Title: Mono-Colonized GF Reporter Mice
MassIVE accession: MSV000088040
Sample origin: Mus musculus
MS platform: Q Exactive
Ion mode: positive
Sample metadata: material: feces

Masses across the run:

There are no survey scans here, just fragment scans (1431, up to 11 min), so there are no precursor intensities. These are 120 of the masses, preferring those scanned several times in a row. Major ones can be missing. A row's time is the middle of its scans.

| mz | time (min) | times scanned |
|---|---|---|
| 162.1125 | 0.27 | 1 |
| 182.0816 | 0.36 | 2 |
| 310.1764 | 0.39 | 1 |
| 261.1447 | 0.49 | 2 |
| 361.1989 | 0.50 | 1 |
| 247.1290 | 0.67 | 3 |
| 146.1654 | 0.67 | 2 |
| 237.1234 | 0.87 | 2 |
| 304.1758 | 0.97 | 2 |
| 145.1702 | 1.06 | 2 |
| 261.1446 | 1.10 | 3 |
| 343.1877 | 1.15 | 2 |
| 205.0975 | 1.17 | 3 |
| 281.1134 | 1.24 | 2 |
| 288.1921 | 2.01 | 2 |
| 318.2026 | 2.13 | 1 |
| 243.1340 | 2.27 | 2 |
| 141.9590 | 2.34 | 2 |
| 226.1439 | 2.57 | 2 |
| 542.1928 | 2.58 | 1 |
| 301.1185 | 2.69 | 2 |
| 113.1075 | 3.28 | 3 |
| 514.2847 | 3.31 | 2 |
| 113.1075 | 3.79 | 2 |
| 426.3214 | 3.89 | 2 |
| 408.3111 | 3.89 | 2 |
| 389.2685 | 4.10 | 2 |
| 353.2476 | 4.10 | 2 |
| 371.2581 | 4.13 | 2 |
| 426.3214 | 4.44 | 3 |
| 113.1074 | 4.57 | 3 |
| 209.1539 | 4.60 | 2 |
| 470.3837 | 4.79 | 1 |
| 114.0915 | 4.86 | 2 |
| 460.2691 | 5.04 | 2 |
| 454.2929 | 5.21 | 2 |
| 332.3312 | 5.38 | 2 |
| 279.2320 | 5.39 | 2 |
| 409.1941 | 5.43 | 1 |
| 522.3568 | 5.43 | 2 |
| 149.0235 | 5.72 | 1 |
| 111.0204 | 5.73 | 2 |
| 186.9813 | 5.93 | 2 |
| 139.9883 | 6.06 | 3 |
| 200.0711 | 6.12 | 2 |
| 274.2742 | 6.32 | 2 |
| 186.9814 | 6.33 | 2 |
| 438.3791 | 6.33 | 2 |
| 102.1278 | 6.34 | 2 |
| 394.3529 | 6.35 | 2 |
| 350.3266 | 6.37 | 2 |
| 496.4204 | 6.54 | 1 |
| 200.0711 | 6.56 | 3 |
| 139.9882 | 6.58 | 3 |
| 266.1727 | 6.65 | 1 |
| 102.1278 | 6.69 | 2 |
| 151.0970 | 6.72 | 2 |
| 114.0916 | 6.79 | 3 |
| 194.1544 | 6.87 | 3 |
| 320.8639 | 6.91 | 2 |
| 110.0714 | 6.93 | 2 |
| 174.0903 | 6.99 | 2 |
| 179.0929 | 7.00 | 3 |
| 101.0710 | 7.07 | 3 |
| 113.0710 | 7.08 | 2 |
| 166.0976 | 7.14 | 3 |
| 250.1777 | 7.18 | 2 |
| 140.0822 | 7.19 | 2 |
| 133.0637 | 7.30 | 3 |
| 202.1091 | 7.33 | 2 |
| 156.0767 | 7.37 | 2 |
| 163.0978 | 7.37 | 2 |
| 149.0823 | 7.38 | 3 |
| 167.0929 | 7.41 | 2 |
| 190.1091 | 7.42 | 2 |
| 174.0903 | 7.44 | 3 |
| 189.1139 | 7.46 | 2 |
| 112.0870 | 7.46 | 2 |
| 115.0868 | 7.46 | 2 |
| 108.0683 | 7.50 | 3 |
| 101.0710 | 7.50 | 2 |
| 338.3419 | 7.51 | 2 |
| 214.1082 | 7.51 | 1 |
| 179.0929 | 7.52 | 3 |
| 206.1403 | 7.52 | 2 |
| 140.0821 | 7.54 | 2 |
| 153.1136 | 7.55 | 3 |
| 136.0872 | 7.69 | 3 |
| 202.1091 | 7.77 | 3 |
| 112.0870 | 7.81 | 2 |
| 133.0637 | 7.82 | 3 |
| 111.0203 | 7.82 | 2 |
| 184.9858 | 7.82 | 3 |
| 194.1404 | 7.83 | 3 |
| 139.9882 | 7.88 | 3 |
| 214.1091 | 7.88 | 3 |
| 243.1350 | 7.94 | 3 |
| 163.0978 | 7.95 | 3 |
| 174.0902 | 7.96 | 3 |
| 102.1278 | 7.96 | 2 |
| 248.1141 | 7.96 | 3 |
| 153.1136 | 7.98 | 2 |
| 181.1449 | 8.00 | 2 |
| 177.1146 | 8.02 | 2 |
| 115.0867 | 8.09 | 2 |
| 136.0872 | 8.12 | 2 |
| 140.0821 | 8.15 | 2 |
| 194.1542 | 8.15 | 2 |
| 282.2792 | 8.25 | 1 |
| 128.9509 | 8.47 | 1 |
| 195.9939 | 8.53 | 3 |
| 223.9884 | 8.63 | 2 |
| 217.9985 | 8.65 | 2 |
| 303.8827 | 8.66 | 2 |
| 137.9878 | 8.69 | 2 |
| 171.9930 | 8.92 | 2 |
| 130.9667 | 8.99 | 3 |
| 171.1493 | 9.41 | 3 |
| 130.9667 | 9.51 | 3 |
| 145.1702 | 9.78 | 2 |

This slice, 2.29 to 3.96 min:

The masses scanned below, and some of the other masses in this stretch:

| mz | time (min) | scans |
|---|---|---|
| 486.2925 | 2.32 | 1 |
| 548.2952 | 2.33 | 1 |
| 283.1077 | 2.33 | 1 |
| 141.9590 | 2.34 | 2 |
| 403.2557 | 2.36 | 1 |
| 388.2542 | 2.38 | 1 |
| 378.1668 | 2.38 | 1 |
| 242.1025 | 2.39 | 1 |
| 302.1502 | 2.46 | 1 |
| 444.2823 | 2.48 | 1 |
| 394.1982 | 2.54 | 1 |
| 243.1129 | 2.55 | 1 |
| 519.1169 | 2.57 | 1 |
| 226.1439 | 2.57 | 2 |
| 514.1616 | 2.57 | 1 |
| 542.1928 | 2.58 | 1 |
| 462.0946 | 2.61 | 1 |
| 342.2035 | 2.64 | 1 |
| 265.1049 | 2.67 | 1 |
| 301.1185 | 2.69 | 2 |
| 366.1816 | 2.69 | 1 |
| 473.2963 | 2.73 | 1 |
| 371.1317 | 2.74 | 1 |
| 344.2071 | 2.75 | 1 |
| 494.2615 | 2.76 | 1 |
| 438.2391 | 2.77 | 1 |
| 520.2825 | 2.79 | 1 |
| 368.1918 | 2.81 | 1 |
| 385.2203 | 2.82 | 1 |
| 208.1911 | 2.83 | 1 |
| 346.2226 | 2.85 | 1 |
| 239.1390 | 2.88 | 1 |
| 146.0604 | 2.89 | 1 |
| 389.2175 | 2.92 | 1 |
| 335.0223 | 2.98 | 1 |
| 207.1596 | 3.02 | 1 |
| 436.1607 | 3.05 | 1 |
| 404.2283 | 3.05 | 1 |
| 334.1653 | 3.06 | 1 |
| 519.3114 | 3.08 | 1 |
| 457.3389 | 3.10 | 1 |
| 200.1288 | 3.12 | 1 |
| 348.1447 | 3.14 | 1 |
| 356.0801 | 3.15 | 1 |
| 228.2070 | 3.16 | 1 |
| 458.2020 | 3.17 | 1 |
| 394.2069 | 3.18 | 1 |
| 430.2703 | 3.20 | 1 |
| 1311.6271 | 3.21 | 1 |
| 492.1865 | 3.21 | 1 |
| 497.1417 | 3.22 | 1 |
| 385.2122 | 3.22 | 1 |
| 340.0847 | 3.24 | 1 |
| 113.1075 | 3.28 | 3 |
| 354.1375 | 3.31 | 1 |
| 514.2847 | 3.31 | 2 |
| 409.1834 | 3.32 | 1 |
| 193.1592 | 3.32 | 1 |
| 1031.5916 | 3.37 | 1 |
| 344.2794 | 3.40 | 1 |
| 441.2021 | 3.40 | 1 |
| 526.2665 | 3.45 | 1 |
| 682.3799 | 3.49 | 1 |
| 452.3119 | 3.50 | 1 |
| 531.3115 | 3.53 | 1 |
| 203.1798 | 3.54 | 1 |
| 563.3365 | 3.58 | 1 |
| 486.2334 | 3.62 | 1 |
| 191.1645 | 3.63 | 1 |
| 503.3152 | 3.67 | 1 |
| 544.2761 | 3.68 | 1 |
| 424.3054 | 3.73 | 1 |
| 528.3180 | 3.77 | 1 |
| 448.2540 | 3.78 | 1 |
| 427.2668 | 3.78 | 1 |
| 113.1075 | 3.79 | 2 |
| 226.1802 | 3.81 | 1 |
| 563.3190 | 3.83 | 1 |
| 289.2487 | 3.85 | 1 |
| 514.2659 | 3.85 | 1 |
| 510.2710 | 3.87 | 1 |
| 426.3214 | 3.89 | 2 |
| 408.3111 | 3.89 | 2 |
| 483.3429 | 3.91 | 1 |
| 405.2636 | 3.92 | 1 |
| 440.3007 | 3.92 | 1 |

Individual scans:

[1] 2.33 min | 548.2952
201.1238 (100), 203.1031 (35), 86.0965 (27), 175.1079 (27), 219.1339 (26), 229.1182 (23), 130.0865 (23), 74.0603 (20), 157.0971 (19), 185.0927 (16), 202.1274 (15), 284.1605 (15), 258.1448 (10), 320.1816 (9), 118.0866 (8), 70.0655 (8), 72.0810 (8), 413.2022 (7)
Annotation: C23H42N5O10+; most likely C23H41N5O10 as [M+H]+. No structure assigned.
Peak assignments:
m/z 70.0655 C4H8N+
m/z 72.0810 C4H10N+
m/z 74.0603 C3H8NO+
m/z 86.0965 C5H12N+
m/z 118.0866 C5H12NO2+
m/z 130.0865 C6H12NO2+
m/z 157.0971 C7H13N2O2+
m/z 175.1079 C7H15N2O3+
m/z 185.0927 C8H13N2O3+
m/z 201.1238 C9H17N2O3+
m/z 203.1031 C8H15N2O4+
m/z 219.1339 C9H19N2O4+
m/z 229.1182 C10H17N2O4+
m/z 258.1448 C11H20N3O4+
m/z 284.1605 C13H22N3O4+
m/z 320.1816 C13H26N3O6+

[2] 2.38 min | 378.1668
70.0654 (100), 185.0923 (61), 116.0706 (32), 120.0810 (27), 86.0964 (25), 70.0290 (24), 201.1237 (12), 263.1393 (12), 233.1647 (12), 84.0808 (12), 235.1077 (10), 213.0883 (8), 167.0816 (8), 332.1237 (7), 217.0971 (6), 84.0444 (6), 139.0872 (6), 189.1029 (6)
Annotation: C18H24N3O6+; most likely C18H23N3O6 as [M+H]+. No structure assigned.
Candidates for C18H23N3O6 [M+H]+, with the chance of each:
Asp-Phe-Pro, NC(CC(=O)O)C(=O)NC(Cc1ccccc1)C(=O)N1CCCC1C(=O)O: 0.19
other: 0.81
Peak assignments:
m/z 70.0290 C3H4NO+
m/z 70.0654 C4H8N+
m/z 84.0444 C4H6NO+
m/z 84.0808 C5H10N+
m/z 86.0964 C5H12N+
m/z 116.0706 C5H10NO2+
m/z 120.0810 C8H10N+
m/z 139.0872 C7H11N2O+
m/z 167.0816 C8H11N2O2+
m/z 185.0923 C8H13N2O3+
m/z 189.1029 C11H13N2O+
m/z 201.1237 C9H17N2O3+
m/z 217.0971 C12H13N2O2+
m/z 233.1647 C14H21N2O+
m/z 235.1077 C12H15N2O3+
m/z 263.1393 C14H19N2O3+
m/z 332.1237 C16H18N3O5+

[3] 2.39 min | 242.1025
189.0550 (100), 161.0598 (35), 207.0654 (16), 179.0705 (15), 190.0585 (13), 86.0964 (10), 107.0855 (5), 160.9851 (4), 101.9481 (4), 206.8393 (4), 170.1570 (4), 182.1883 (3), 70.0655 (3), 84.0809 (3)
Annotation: Composition C11H16NO5+; not identified further.
Peak assignments:
m/z 107.0855 C8H11+
m/z 161.0598 C10H9O2+
m/z 179.0705 C10H11O3+
m/z 189.0550 C11H9O3+
m/z 207.0654 C11H11O4+

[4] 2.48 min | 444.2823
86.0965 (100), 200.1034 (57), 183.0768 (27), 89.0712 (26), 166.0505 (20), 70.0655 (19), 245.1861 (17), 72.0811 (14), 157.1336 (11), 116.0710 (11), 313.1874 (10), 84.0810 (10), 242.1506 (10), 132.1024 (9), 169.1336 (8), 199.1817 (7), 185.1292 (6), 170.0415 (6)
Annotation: C20H38N5O6+; most likely C20H37N5O6 as [M+H]+. No structure assigned.
Peak assignments:
m/z 70.0655 C4H8N+
m/z 72.0811 C4H10N+
m/z 84.0810 C5H10N+
m/z 86.0965 C5H12N+
m/z 89.0712 C3H9N2O+
m/z 116.0710 C5H10NO2+
m/z 132.1024 C6H14NO2+
m/z 157.1336 C8H17N2O+
m/z 166.0505 C8H8NO3+
m/z 169.1336 C9H17N2O+
m/z 183.0768 C8H11N2O3+
m/z 185.1292 C9H17N2O2+
m/z 199.1817 C11H23N2O+
m/z 200.1034 C8H14N3O3+
m/z 242.1506 C11H20N3O3+
m/z 245.1861 C12H25N2O3+
m/z 313.1874 C14H25N4O4+

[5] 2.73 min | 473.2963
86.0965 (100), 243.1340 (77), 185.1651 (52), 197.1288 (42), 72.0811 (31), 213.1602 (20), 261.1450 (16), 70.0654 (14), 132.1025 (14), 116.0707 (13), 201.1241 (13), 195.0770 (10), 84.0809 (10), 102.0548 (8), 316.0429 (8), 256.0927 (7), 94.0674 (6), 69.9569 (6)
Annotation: C22H41N4O7+; most likely C22H40N4O7 as [M+H]+. No structure assigned.
Peak assignments:
m/z 70.0654 C4H8N+
m/z 72.0811 C4H10N+
m/z 84.0809 C5H10N+
m/z 86.0965 C5H12N+
m/z 102.0548 C4H8NO2+
m/z 116.0707 C5H10NO2+
m/z 132.1025 C6H14NO2+
m/z 185.1651 C10H21N2O+
m/z 195.0770 C9H11N2O3+
m/z 197.1288 C10H17N2O2+
m/z 201.1241 C9H17N2O3+
m/z 213.1602 C11H21N2O2+
m/z 243.1340 C11H19N2O4+
m/z 256.0927 C10H14N3O5+
m/z 261.1450 C11H21N2O5+

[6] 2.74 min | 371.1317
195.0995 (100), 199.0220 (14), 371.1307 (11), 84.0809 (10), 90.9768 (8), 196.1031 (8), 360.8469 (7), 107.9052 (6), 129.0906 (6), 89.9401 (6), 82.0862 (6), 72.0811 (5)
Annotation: C15H24NaO9+; most likely C15H24O9 as [M+Na]+. No structure assigned.
Candidates for C15H24O9 [M+Na]+, with the chance of each:
O=C(O)C1OC(OCC2COC3(CCCCC3)O2)C(O)C(O)C1O: 0.11
other: 0.89
Peak assignments:
m/z 129.0906 C7H13O2+
m/z 195.0995 C9H16NaO3+
m/z 199.0220 C6H8NaO6+
m/z 371.1307 C15H24NaO9+ precursor

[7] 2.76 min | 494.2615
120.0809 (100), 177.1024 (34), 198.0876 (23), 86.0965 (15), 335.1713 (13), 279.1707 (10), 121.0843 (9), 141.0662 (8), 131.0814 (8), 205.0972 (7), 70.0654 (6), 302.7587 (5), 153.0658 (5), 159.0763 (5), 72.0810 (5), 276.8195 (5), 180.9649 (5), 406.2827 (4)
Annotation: C23H36N5O7+; most likely C23H35N5O7 as [M+H]+. No structure assigned.
Peak assignments:
m/z 70.0654 C4H8N+
m/z 72.0810 C4H10N+
m/z 86.0965 C5H12N+
m/z 120.0809 C8H10N+
m/z 131.0814 C5H11N2O2+
m/z 141.0662 C6H9N2O2+
m/z 153.0658 C7H9N2O2+
m/z 159.0763 C6H11N2O3+
m/z 177.1024 C10H13N2O+
m/z 198.0876 C8H12N3O3+
m/z 205.0972 C11H13N2O2+
m/z 279.1707 C15H23N2O3+
m/z 335.1713 C16H23N4O4+
m/z 406.2827 C21H36N5O3+

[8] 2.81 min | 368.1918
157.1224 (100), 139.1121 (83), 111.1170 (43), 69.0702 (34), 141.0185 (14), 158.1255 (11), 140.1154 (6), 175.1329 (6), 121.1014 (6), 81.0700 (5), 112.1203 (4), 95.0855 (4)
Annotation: C15H30NO9+; most likely C15H26O9 as [M+NH4]+. No structure assigned.
Peak assignments:
m/z 69.0702 C5H9+
m/z 81.0700 C6H9+
m/z 95.0855 C7H11+
m/z 111.1170 C8H15+
m/z 121.1014 C9H13+
m/z 139.1121 C9H15O+
m/z 141.0185 C6H5O4+
m/z 157.1224 C9H17O2+
m/z 175.1329 C9H19O3+

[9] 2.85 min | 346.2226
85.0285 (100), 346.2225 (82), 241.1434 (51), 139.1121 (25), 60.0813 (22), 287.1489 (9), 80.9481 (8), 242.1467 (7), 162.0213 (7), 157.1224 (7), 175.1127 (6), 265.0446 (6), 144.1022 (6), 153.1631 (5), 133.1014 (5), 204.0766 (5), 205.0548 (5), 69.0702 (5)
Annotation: CAR 10:1;O2, C17H31NO6, [M+H]+; acylcarnitine by its class-specific fragments.
Peak assignments:
m/z 60.0813 C3H10N+
m/z 69.0702 C5H9+
m/z 85.0285 C4H5O2+
m/z 133.1014 C10H13+
m/z 139.1121 C9H15O+
m/z 144.1022 C7H14NO2+
m/z 153.1631 C11H21+
m/z 157.1224 C9H17O2+
m/z 175.1127 C12H15O+
m/z 241.1434 C13H21O4+
m/z 287.1489 C14H23O6+
m/z 346.2225 C17H32NO6+ precursor

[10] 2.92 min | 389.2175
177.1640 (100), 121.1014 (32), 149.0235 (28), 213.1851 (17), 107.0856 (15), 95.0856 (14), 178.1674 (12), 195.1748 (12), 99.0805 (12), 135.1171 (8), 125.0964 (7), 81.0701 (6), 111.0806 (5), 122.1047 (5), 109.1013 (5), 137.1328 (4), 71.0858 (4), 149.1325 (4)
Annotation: C19H33O8+; most likely C19H32O8 as [M+H]+. No structure assigned.
Peak assignments:
m/z 71.0858 C5H11+
m/z 81.0701 C6H9+
m/z 95.0856 C7H11+
m/z 99.0805 C6H11O+
m/z 107.0856 C8H11+
m/z 109.1013 C8H13+
m/z 111.0806 C7H11O+
m/z 121.1014 C9H13+
m/z 125.0964 C8H13O+
m/z 135.1171 C10H15+
m/z 137.1328 C10H17+
m/z 149.0235 C8H5O3+
m/z 149.1325 C11H17+
m/z 177.1640 C13H21+
m/z 195.1748 C13H23O+
m/z 213.1851 C13H25O2+

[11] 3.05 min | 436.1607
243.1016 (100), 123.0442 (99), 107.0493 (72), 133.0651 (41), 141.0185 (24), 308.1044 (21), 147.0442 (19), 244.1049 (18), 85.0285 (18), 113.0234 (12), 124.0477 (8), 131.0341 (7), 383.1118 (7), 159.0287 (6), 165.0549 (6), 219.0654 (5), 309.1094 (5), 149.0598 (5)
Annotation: C21H26NO9+; most likely C21H22O9 as [M+NH4]+. No structure assigned. Likely class: Isoflavonoids.
Candidates for C21H22O9 [M+NH4]+, with the chance of each:
Equol 7-O-glucuronide, O=C(O)C1OC(Oc2ccc3c(c2)OCC(c2ccc(O)cc2)C3)C(O)C(O)C1O: 0.27
Equol 4'-O-glucuronide, O=C(O)C1OC(Oc2ccc(C3COc4cc(O)ccc4C3)cc2)C(O)C(O)C1O: 0.09
other: 0.64
Peak assignments:
m/z 85.0285 C4H5O2+
m/z 107.0493 C7H7O+
m/z 113.0234 C5H5O3+
m/z 123.0442 C7H7O2+
m/z 131.0341 C5H7O4+
m/z 133.0651 C9H9O+
m/z 141.0185 C6H5O4+
m/z 147.0442 C9H7O2+
m/z 149.0598 C9H9O2+
m/z 159.0287 C6H7O5+
m/z 165.0549 C9H9O3+
m/z 219.0654 C12H11O4+
m/z 243.1016 C15H15O3+
m/z 308.1044 C19H16O4+•
m/z 383.1118 C21H19O7+

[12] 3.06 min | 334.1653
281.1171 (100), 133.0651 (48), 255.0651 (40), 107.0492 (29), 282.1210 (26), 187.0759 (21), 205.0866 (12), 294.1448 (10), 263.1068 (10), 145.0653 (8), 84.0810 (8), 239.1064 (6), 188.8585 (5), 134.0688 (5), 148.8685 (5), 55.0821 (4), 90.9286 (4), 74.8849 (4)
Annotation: C18H24NO5+; most likely C18H20O5 as [M+NH4]+. No structure assigned.
Peak assignments:
m/z 107.0492 C7H7O+
m/z 133.0651 C9H9O+
m/z 145.0653 C10H9O+
m/z 187.0759 C12H11O2+
m/z 205.0866 C12H13O3+
m/z 239.1064 C16H15O2+
m/z 263.1068 C18H15O2+
m/z 281.1171 C18H17O3+

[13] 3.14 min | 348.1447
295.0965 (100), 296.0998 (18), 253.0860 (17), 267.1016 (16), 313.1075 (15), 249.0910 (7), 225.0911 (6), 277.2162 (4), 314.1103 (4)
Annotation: C18H22NO6+; most likely C18H18O6 as [M+NH4]+. No structure assigned.
Candidates for C18H18O6 [M+NH4]+, with the chance of each:
O=C(O)CCc1ccc(Oc2cc(CCC(=O)O)ccc2O)cc1: 0.09
O=C(O)CCc1ccc(O)c(-c2cc(CCC(=O)O)ccc2O)c1: 0.08
O=C(O)CC(c1cccc(O)c1)C(CC(=O)O)c1cccc(O)c1 (in silico): 0.03
other: 0.80
Peak assignments:
m/z 225.0911 C15H13O2+
m/z 249.0910 C17H13O2+
m/z 253.0860 C16H13O3+
m/z 267.1016 C17H15O3+
m/z 295.0965 C18H15O4+
m/z 313.1075 C18H17O5+

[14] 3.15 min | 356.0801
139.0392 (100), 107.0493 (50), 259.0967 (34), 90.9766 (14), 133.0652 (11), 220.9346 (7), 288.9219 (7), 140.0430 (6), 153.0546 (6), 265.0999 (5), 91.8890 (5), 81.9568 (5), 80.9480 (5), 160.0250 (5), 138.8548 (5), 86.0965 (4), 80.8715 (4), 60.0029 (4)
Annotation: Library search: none. Formula candidates: C15H18NO7S+ 0.59. Under C15H18NO7S+: fragments: 259.0967 C15H15O4+, 160.0250 C5H6NO5+, 153.0546 C8H9O3+, 139.0392 C7H7O3+, 133.0652 C9H9O+, 107.0493 C7H7O+, 86.0965 C5H12N+.

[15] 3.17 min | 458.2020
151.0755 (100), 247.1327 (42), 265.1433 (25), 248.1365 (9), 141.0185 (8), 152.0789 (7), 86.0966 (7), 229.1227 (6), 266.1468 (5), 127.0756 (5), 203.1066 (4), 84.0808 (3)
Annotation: C21H32NO10+; most likely C21H28O10 as [M+NH4]+. No structure assigned.
Candidates for C21H28O10 [M+NH4]+, with the chance of each:
gamma-CEHC glucuronide, Cc1c(OC2OC(C(=O)O)C(O)C(O)C2O)cc2c(c1C)OC(C)(CCC(=O)O)CC2: 0.45
other: 0.55
Peak assignments:
m/z 127.0756 C7H11O2+
m/z 141.0185 C6H5O4+
m/z 151.0755 C9H11O2+
m/z 229.1227 C15H17O2+
m/z 247.1327 C15H19O3+
m/z 265.1433 C15H21O4+

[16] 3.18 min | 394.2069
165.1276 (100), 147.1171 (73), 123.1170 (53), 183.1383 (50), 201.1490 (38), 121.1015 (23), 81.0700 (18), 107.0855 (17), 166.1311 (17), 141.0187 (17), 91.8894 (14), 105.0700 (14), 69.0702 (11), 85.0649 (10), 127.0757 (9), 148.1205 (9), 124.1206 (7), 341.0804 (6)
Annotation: C17H32NO9+; most likely C17H28O9 as [M+NH4]+. No structure assigned.
Peak assignments:
m/z 69.0702 C5H9+
m/z 81.0700 C6H9+
m/z 85.0649 C5H9O+
m/z 105.0700 C8H9+
m/z 107.0855 C8H11+
m/z 121.1015 C9H13+
m/z 123.1170 C9H15+
m/z 127.0757 C7H11O2+
m/z 141.0187 C6H5O4+
m/z 147.1171 C11H15+
m/z 165.1276 C11H17O+
m/z 183.1383 C11H19O2+
m/z 201.1490 C11H21O3+

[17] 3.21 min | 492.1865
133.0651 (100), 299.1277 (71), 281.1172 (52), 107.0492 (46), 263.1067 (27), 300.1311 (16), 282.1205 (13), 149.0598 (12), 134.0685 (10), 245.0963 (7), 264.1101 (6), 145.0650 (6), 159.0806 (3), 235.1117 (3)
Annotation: [M+NH4]+ of C24H26O10; a weak lead is Enterolactone 3''-glucuronide, O=C1OCC(Cc2cccc(OC3OC(C(=O)O)C(O)C(O)C3O)c2)C1Cc1cccc(O)c1 or something close to it.
Candidates for C24H26O10 [M+NH4]+, with the chance of each:
Enterolactone 3''-glucuronide, O=C1OCC(Cc2cccc(OC3OC(C(=O)O)C(O)C(O)C3O)c2)C1Cc1cccc(O)c1: 0.26
Enterolactone 3'-glucuronide, O=C1OCC(Cc2cccc(O)c2)C1Cc1cccc(OC2OC(C(=O)O)C(O)C(O)C2O)c1: 0.24
other: 0.50
Peak assignments:
m/z 107.0492 C7H7O+
m/z 133.0651 C9H9O+
m/z 145.0650 C10H9O+
m/z 149.0598 C9H9O2+
m/z 245.0963 C18H13O+
m/z 263.1067 C18H15O2+
m/z 281.1172 C18H17O3+
m/z 299.1277 C18H19O4+

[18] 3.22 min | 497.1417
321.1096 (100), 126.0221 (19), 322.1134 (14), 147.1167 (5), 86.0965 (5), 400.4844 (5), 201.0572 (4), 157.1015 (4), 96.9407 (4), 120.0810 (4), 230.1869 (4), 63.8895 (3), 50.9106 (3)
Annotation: Appears at about the same time as scan 17, and the two masses fit one molecule, C24H26O10, as [M+NH4]+ there and [M+Na]+ here. [M+Na]+ of C24H26O10; a weak lead is Enterolactone 3''-glucuronide, O=C1OCC(Cc2cccc(OC3OC(C(=O)O)C(O)C(O)C3O)c2)C1Cc1cccc(O)c1 or something close to it. This ion alone may not settle the call.
Peak assignments:
m/z 147.1167 C11H15+
m/z 157.1015 C12H13+
m/z 321.1096 C18H18NaO4+

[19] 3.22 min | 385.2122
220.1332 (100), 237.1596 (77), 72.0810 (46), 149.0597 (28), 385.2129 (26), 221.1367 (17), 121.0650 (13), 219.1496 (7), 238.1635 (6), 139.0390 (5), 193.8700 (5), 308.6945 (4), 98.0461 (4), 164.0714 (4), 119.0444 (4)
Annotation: Composition C22H29N2O4+; not identified further.
Peak assignments:
m/z 72.0810 C4H10N+
m/z 121.0650 C8H9O+
m/z 139.0390 C7H7O3+
m/z 149.0597 C9H9O2+
m/z 219.1496 C13H19N2O+
m/z 220.1332 C13H18NO2+
m/z 237.1596 C13H21N2O2+
m/z 385.2129 C22H29N2O4+ precursor

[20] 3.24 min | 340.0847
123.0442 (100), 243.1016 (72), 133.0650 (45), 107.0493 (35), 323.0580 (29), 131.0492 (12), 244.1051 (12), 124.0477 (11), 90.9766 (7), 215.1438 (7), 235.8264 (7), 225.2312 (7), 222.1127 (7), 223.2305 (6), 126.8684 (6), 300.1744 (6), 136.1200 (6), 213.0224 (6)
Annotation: C15H18NO6S+; most likely C15H14O6S as [M+NH4]+. No structure assigned.
Candidates for C15H14O6S [M+NH4]+, with the chance of each:
O=S(=O)(O)Oc1ccc(C2COc3cc(O)ccc3C2)cc1: 0.24
O=S(=O)(O)Oc1cccc(C2COc3cc(O)ccc3C2)c1 (in silico): 0.03
O=S(=O)(O)Oc1ccc2c(c1)OCC(c1ccc(O)cc1)C2 (in silico): 0.03
other: 0.70
Peak assignments:
m/z 107.0493 C7H7O+
m/z 123.0442 C7H7O2+
m/z 131.0492 C9H7O+
m/z 133.0650 C9H9O+
m/z 213.0224 C9H9O4S+
m/z 222.1127 C12H16NO3+
m/z 243.1016 C15H15O3+
m/z 323.0580 C15H15O6S+

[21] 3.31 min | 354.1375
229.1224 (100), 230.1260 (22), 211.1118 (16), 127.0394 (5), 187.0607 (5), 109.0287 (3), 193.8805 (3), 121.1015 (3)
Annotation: Ion formula probably C17H24NO5S+.
Peak assignments:
m/z 127.0394 C6H7O3+
m/z 187.0607 C8H11O5+
m/z 211.1118 C15H15O+
m/z 229.1224 C15H17O2+

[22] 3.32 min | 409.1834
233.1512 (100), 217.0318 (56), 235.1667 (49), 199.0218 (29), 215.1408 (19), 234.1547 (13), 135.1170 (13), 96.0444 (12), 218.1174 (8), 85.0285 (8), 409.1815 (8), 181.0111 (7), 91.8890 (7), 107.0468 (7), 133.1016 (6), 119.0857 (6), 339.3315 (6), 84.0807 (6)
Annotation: C19H30NaO8+; most likely C19H30O8 as [M+Na]+. No structure assigned.
Peak assignments:
m/z 85.0285 C4H5O2+
m/z 107.0468 C5H8NaO+
m/z 119.0857 C9H11+
m/z 133.1016 C10H13+
m/z 135.1170 C10H15+
m/z 181.0111 C6H6NaO5+
m/z 199.0218 C6H8NaO6+
m/z 215.1408 C13H20NaO+
m/z 217.0318 C6H10NaO7+
m/z 233.1512 C13H22NaO2+
m/z 235.1667 C13H24NaO2+
m/z 409.1815 C19H30NaO8+ precursor

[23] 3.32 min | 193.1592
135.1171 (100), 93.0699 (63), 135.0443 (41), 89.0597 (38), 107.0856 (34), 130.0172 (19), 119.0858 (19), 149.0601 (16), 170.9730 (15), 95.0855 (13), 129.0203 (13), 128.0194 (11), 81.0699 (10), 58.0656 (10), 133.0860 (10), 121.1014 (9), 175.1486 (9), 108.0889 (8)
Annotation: C13H21O+; most likely C13H20O as [M+H]+. No structure assigned.
Candidates for C13H20O [M+H]+, with the chance of each:
Ionone, CC(=O)C=CC1C(C)=CCCC1(C)C: 0.25
pseudoionone, CC(=O)C=CC=C(C)CCC=C(C)C: 0.04
other: 0.71
Peak assignments:
m/z 81.0699 C6H9+
m/z 93.0699 C7H9+
m/z 95.0855 C7H11+
m/z 107.0856 C8H11+
m/z 119.0858 C9H11+
m/z 121.1014 C9H13+
m/z 135.1171 C10H15+
m/z 175.1486 C13H19+

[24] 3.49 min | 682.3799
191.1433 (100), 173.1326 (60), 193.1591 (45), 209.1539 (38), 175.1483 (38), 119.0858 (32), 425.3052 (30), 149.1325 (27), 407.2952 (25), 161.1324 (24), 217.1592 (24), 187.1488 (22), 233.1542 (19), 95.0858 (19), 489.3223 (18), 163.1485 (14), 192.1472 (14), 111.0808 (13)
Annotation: C35H56NO12+; most likely C35H52O12 as [M+NH4]+. No structure assigned.
Peak assignments:
m/z 95.0858 C7H11+
m/z 111.0808 C7H11O+
m/z 119.0858 C9H11+
m/z 149.1325 C11H17+
m/z 161.1324 C12H17+
m/z 163.1485 C12H19+
m/z 173.1326 C13H17+
m/z 175.1483 C13H19+
m/z 187.1488 C14H19+
m/z 191.1433 C13H19O+
m/z 193.1591 C13H21O+
m/z 209.1539 C13H21O2+
m/z 217.1592 C15H21O+
m/z 233.1542 C15H21O2+
m/z 407.2952 C28H39O2+
m/z 425.3052 C28H41O3+
m/z 489.3223 C29H45O6+

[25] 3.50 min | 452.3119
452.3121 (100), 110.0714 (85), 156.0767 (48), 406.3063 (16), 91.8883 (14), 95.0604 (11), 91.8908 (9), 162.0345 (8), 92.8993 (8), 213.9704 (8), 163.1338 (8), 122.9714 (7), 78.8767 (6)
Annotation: C24H42N3O5+; most likely C24H41N3O5 as [M+H]+. No structure assigned.
Candidates for C24H41N3O5 [M+H]+, with the chance of each:
O=C(O)CCCCCCCCCCCCCCCCC(=O)NC(Cc1cnc[nH]1)C(=O)O (in silico): 0.13
O=C(CCCCCCCC1OC1CCCCCCCCO)NC(Cc1cnc[nH]1)C(=O)O (in silico): 0.06
other: 0.81
Peak assignments:
m/z 95.0604 C5H7N2+
m/z 110.0714 C5H8N3+
m/z 156.0767 C6H10N3O2+
m/z 163.1338 C8H19O3+
m/z 406.3063 C23H40N3O3+
m/z 452.3121 C24H42N3O5+ precursor

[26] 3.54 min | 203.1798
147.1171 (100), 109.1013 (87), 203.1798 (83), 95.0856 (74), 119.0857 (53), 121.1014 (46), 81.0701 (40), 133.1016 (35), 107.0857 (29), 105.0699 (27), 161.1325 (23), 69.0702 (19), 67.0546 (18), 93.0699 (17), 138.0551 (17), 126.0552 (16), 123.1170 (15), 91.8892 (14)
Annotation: Composition C15H23+; not identified further.
Peak assignments:
m/z 67.0546 C5H7+
m/z 69.0702 C5H9+
m/z 81.0701 C6H9+
m/z 93.0699 C7H9+
m/z 95.0856 C7H11+
m/z 105.0699 C8H9+
m/z 107.0857 C8H11+
m/z 109.1013 C8H13+
m/z 119.0857 C9H11+
m/z 121.1014 C9H13+
m/z 123.1170 C9H15+
m/z 133.1016 C10H13+
m/z 147.1171 C11H15+
m/z 161.1325 C12H17+
m/z 203.1798 C15H23+ precursor

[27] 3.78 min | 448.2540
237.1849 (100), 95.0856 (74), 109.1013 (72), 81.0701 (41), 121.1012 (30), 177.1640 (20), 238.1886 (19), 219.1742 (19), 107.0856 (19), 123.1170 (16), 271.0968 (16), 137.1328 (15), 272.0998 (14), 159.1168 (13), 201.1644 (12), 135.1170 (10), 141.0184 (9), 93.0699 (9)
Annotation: C21H38NO9+; most likely C21H34O9 as [M+NH4]+. No structure assigned.
Peak assignments:
m/z 81.0701 C6H9+
m/z 93.0699 C7H9+
m/z 95.0856 C7H11+
m/z 107.0856 C8H11+
m/z 109.1013 C8H13+
m/z 121.1012 C9H13+
m/z 123.1170 C9H15+
m/z 135.1170 C10H15+
m/z 137.1328 C10H17+
m/z 141.0184 C6H5O4+
m/z 159.1168 C12H15+
m/z 177.1640 C13H21+
m/z 201.1644 C15H21+
m/z 219.1742 C15H23O+
m/z 237.1849 C15H25O2+

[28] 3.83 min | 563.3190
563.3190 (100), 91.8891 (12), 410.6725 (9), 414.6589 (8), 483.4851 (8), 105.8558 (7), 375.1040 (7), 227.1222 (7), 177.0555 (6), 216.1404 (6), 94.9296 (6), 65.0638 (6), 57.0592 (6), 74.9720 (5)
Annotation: Ion formula probably C29H48NaO9+. This ion alone may not settle the call.

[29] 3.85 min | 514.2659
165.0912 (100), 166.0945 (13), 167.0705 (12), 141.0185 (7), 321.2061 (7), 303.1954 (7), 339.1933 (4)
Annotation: C25H40NO10+; most likely C25H36O10 as [M+NH4]+. No structure assigned. Likely class: Organooxygen compounds.
Candidates for C25H36O10 [M+NH4]+, with the chance of each:
alpha-CMBHC glucuronide, Cc1c(C)c2c(c(C)c1OC1OC(C(=O)O)C(O)C(O)C1O)CCC(C)(CCCC(C)C(=O)O)O2: 0.16
other: 0.84
Peak assignments:
m/z 141.0185 C6H5O4+
m/z 165.0912 C10H13O2+
m/z 167.0705 C9H11O3+
m/z 303.1954 C19H27O3+
m/z 321.2061 C19H29O4+

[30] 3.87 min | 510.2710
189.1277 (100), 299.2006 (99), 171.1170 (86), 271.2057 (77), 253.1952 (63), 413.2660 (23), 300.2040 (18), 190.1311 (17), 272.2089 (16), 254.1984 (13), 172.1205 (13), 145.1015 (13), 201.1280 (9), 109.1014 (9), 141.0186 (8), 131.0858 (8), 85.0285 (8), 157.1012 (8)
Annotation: C26H40NO9+; most likely C26H36O9 as [M+NH4]+. No structure assigned.
Peak assignments:
m/z 85.0285 C4H5O2+
m/z 109.1014 C8H13+
m/z 131.0858 C10H11+
m/z 141.0186 C6H5O4+
m/z 145.1015 C11H13+
m/z 157.1012 C12H13+
m/z 171.1170 C13H15+
m/z 189.1277 C13H17O+
m/z 201.1280 C14H17O+
m/z 253.1952 C19H25+
m/z 271.2057 C19H27O+
m/z 299.2006 C20H27O2+

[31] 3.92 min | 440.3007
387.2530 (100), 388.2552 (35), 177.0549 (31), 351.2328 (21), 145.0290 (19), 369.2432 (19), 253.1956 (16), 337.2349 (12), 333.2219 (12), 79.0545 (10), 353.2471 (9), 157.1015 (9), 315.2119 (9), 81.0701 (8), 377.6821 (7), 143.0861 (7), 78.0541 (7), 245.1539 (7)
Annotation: C24H42NO6+; most likely C24H38O6 as [M+NH4]+. No structure assigned.
Candidates for C24H38O6 [M+NH4]+, with the chance of each:
CC(CCC(=O)O)C1CCC2C3C(O)CC4CC(O)CCC4(C)C3(O)CC(=O)C12C: 0.05
CC(CCC(=O)O)C1CCC2C3C(O)CC4CC(O)CCC4(C)C3C(=O)C(O)C12C: 0.05
CC(CCC(=O)O)C1CCC2C3C(O)CC4CC(O)CCC4(C)C3C(O)C(=O)C12C: 0.04
other: 0.86
Peak assignments:
m/z 79.0545 C6H7+
m/z 81.0701 C6H9+
m/z 143.0861 C11H11+
m/z 145.0290 C9H5O2+
m/z 157.1015 C12H13+
m/z 177.0549 C10H9O3+
m/z 351.2328 C24H31O2+
m/z 369.2432 C24H33O3+
m/z 387.2530 C24H35O4+

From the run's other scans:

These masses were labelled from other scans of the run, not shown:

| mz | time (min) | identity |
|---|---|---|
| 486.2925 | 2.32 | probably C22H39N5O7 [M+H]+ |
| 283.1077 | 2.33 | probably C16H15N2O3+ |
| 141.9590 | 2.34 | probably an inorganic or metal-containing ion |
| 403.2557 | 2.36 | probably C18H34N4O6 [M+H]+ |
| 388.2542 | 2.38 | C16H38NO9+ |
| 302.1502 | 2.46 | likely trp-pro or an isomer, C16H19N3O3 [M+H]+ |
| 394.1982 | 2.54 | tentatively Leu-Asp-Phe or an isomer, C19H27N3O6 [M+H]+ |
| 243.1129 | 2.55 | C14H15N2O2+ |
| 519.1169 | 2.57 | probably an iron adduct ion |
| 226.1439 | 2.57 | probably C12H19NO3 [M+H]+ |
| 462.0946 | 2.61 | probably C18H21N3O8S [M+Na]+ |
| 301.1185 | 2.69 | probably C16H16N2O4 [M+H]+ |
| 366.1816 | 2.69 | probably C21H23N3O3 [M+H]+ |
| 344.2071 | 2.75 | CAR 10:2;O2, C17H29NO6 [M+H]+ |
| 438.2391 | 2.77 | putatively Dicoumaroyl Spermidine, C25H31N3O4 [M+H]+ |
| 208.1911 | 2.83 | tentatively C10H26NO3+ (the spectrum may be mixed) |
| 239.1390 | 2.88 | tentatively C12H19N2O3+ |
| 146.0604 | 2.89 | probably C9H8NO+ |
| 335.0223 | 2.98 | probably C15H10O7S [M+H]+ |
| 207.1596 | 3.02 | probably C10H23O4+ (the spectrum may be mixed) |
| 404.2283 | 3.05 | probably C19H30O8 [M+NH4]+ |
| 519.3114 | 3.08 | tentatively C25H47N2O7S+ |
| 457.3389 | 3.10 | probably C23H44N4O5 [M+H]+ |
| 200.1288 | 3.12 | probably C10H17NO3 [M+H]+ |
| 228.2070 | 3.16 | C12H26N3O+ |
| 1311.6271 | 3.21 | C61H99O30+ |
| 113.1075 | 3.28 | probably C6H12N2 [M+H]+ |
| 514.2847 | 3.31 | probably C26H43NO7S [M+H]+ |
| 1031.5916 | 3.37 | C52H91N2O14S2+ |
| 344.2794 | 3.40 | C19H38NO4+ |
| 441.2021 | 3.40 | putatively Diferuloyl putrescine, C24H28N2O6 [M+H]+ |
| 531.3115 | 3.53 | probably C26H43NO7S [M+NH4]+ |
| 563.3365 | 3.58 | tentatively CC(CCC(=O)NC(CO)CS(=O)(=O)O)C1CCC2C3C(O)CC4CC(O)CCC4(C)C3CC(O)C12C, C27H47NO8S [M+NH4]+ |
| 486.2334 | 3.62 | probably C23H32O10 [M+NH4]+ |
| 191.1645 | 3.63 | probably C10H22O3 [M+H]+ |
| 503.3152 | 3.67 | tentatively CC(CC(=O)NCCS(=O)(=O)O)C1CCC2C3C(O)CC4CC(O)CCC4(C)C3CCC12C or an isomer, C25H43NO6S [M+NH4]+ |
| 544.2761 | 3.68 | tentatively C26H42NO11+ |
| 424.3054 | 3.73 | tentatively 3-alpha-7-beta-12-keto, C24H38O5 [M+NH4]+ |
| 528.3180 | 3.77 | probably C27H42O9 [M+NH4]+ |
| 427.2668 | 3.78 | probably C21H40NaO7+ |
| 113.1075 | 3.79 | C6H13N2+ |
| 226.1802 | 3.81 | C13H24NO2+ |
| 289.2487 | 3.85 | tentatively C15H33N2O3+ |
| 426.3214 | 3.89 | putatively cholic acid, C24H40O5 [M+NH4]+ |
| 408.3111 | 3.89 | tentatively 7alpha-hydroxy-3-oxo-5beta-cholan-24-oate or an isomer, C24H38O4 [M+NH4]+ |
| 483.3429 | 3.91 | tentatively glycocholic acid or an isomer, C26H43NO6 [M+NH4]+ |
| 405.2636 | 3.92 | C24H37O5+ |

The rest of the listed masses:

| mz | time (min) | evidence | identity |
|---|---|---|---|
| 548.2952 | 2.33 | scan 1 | probably C23H41N5O10 [M+H]+ |
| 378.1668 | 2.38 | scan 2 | probably C18H23N3O6 [M+H]+ |
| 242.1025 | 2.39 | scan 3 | C11H16NO5+ |
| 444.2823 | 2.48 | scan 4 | probably C20H37N5O6 [M+H]+ |
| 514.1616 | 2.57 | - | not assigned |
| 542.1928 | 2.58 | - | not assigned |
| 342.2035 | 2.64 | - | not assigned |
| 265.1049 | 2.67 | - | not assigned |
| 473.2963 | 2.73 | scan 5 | probably C22H40N4O7 [M+H]+ |
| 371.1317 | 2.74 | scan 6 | probably C15H24O9 [M+Na]+ |
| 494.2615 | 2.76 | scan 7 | probably C23H35N5O7 [M+H]+ |
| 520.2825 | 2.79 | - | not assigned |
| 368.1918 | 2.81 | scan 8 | probably C15H26O9 [M+NH4]+ |
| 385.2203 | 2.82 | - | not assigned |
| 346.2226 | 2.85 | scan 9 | CAR 10:1;O2, C17H31NO6 [M+H]+ |
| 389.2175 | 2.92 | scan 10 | probably C19H32O8 [M+H]+ |
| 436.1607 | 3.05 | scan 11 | probably C21H22O9 [M+NH4]+ |
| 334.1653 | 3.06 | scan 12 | probably C18H20O5 [M+NH4]+ |
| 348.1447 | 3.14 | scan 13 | probably C18H18O6 [M+NH4]+ |
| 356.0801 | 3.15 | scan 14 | not assigned |
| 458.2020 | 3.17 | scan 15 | probably C21H28O10 [M+NH4]+ |
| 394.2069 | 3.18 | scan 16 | probably C17H28O9 [M+NH4]+ |
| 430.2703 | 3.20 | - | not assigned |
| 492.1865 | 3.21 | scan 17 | tentatively Enterolactone 3''-glucuronide or an isomer, C24H26O10 [M+NH4]+ |
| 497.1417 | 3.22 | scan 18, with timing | probably [M+Na]+ of the molecule that gives 492.1865 (tentatively Enterolactone 3''-glucuronide or an isomer) |
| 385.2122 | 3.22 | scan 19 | C22H29N2O4+ |
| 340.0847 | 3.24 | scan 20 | probably C15H14O6S [M+NH4]+ |
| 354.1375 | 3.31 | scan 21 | tentatively C17H24NO5S+ |
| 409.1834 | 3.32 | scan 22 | probably C19H30O8 [M+Na]+ |
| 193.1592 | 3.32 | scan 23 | probably C13H20O [M+H]+ |
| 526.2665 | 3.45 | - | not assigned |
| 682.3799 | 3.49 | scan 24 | probably C35H52O12 [M+NH4]+ |
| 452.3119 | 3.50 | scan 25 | probably C24H41N3O5 [M+H]+ |
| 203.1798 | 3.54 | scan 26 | C15H23+ |
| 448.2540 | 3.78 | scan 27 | probably C21H34O9 [M+NH4]+ |
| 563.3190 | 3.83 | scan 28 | tentatively C29H48NaO9+ |
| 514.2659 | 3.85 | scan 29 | probably C25H36O10 [M+NH4]+ |
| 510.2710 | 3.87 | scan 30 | probably C26H36O9 [M+NH4]+ |
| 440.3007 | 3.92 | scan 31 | probably C24H38O6 [M+NH4]+ |

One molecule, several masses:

- At 3.21 min, 2 masses probably come from one molecule, tentatively Enterolactone 3''-glucuronide or an isomer (C24H26O10): 492.1865 [M+NH4]+ and 497.1417 [M+Na]+.